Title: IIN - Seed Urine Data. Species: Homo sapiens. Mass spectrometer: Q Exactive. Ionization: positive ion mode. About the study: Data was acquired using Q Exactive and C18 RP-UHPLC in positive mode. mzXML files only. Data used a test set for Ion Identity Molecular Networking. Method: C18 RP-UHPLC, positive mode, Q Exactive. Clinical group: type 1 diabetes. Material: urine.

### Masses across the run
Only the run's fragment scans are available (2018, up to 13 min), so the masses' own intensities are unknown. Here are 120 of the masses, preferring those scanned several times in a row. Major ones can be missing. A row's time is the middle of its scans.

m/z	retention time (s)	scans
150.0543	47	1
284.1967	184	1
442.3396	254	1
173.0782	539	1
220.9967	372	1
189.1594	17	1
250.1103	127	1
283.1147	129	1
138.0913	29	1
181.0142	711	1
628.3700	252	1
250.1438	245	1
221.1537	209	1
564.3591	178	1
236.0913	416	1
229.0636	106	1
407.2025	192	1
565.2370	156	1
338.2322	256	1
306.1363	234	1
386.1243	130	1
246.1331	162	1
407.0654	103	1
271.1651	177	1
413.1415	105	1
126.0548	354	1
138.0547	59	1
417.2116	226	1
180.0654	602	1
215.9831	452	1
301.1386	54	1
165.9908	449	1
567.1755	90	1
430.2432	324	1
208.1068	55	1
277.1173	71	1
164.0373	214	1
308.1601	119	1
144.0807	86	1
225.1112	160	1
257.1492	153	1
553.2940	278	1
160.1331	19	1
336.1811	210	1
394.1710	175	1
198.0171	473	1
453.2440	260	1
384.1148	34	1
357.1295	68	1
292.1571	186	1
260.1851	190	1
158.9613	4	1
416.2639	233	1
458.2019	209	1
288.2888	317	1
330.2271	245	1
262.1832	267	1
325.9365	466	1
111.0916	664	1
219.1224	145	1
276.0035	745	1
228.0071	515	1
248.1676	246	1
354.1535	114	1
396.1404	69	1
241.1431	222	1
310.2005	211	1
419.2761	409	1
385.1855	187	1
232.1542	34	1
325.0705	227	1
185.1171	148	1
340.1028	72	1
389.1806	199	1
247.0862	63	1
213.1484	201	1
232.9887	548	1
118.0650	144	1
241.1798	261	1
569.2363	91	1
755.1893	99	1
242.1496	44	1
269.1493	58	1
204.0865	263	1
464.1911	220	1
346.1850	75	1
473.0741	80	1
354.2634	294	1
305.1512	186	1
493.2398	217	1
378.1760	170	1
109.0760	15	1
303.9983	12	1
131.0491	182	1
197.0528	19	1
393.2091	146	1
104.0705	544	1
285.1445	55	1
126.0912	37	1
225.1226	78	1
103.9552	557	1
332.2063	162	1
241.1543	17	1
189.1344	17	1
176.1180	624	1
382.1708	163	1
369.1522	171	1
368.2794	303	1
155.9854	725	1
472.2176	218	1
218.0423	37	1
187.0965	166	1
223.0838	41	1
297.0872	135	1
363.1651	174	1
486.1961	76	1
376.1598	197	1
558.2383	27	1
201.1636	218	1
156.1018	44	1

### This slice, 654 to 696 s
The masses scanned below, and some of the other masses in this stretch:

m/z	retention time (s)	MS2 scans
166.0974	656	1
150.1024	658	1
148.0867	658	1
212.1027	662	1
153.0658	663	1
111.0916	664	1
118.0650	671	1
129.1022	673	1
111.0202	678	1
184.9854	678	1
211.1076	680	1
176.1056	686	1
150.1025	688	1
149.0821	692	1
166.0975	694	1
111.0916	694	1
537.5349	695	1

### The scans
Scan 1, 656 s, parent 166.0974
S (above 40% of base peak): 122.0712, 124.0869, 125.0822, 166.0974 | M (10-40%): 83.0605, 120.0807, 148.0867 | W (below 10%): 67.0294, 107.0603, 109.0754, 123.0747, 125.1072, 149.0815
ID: Ion C8H12N3O+, likely [M+H]+ of C8H11N3O; structure open. (p = 0.87).
Annotated peaks:
  m/z 166.0974 precursor
  m/z 148.0867 C8H10N3+ (H2O lost)
  m/z 124.0869 C6H10N3+ (C2H2O lost)
  m/z 122.0712 C6H8N3+ (C2H4O lost)
  m/z 109.0754 C6H9N2+ (C2H3NO lost)
  m/z 107.0603 C6H7N2+ (C2H5NO lost)
  m/z 83.0605 C4H7N2+ (C4H5NO lost)
Structure candidates for C8H11N3O [M+H]+, most likely first:
  N-[(2-methylpyrimidin-4-yl)methyl]acetamide, CC(=O)NCc1ccnc(C)n1 (0.05)
  CC(=O)Cc1cnc(C)nc1N (in silico) (0.05)
  Cc1ncc(CCC=O)c(N)n1 (in silico) (0.03)
  other (0.87)

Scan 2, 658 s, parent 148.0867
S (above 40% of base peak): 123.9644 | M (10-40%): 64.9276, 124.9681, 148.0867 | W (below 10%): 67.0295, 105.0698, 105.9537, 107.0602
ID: Tentative composition C8H10N3+. Much of the strong signal is not assigned to this ion.

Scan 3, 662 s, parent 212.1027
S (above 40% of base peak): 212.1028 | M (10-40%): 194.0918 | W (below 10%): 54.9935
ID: Ion C9H14N3O3+, likely [M+H]+ of C9H13N3O3; structure open. This scan alone may not settle the call. (p = 0.85).
Annotated peaks:
  m/z 212.1028 precursor
  m/z 194.0918 C9H12N3O2+ (H2O lost)

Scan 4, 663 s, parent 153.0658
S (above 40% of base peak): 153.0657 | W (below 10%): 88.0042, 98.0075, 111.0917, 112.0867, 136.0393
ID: Ion C7H9N2O2+, likely [M+H]+ of C7H8N2O2; structure open.

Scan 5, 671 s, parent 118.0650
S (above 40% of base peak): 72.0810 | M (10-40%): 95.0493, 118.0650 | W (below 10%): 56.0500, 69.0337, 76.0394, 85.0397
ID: Composition C8H8N+; not identified further. This scan alone may not settle the call. Much of the strong signal is not assigned to this ion.

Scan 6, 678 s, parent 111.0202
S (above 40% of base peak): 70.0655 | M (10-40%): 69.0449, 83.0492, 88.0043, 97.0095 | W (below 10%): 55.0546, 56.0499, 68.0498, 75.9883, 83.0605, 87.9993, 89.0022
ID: Formula: undetermined. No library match.

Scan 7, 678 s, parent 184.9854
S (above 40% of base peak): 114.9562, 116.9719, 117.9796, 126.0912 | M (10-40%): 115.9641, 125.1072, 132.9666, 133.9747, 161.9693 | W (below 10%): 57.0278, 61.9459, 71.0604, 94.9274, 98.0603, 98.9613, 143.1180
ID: Likely inorganic or metal-containing ion. (p = 0.80)

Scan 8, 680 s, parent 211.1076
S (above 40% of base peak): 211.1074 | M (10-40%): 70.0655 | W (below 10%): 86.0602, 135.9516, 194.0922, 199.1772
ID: Ion C10H15N2O3+, likely [M+H]+ of C10H14N2O3; structure open. (p = 0.83).
Annotated peaks:
  m/z 211.1074 precursor
  m/z 86.0602 C4H8NO+
  m/z 70.0655 C4H8N+
Structure candidates for C10H14N2O3 [M+H]+, most likely first:
  Cyclic-Pro-hyp, O=C1C2CC(O)CN2C(=O)C2CCCN12 (0.11)
  other (0.89)

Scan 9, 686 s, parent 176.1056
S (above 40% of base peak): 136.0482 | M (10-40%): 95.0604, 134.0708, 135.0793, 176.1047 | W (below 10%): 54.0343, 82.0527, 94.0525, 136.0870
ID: Fragments with one fitting formula: 136.0870 C7H10N3+, 134.0708 C7H8N3+, 54.0343 C3H4N+. Formula: undetermined. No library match.

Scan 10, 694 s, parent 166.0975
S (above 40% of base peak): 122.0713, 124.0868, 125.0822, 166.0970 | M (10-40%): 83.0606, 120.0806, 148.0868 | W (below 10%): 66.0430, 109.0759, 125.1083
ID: Ion C8H12N3O+, likely [M+H]+ of C8H11N3O; structure open. (p = 0.87).
Annotated peaks:
  m/z 166.0970 precursor
  m/z 148.0868 C8H10N3+ (H2O lost)
  m/z 124.0868 C6H10N3+ (C2H2O lost)
  m/z 122.0713 C6H8N3+ (C2H4O lost)
  m/z 109.0759 C6H9N2+ (C2H3NO lost)
  m/z 83.0606 C4H7N2+ (C4H5NO lost)
Structure candidates for C8H11N3O [M+H]+, most likely first:
  N-[(2-methylpyrimidin-4-yl)methyl]acetamide, CC(=O)NCc1ccnc(C)n1 (0.05)
  CC(=O)Cc1cnc(C)nc1N (in silico) (0.05)
  Cc1ncc(CCC=O)c(N)n1 (in silico) (0.03)
  other (0.87)

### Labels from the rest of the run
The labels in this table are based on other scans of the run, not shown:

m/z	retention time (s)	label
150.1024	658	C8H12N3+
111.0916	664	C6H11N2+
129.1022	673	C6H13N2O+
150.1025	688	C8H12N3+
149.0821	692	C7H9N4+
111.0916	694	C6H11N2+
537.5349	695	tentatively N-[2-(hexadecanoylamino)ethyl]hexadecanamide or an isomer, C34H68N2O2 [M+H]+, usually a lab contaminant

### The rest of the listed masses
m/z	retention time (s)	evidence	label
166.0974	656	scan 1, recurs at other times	probably C8H11N3O [M+H]+ (perhaps background, or a peak's tail)
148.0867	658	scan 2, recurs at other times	tentatively C8H10N3+ (the spectrum may be mixed) (perhaps background, or a peak's tail)
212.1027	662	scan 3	probably C9H13N3O3 [M+H]+
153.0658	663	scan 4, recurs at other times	probably C7H8N2O2 [M+H]+ (perhaps background, or a peak's tail)
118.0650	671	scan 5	probably C8H8N+ (the spectrum may be mixed)
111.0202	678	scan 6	unassigned
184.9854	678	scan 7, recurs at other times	probably an inorganic or metal-containing ion (perhaps background, or a peak's tail)
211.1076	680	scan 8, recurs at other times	probably C10H14N2O3 [M+H]+ (perhaps background, or a peak's tail)
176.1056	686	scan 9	unassigned
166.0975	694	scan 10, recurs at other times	probably C8H11N3O [M+H]+ (perhaps background, or a peak's tail)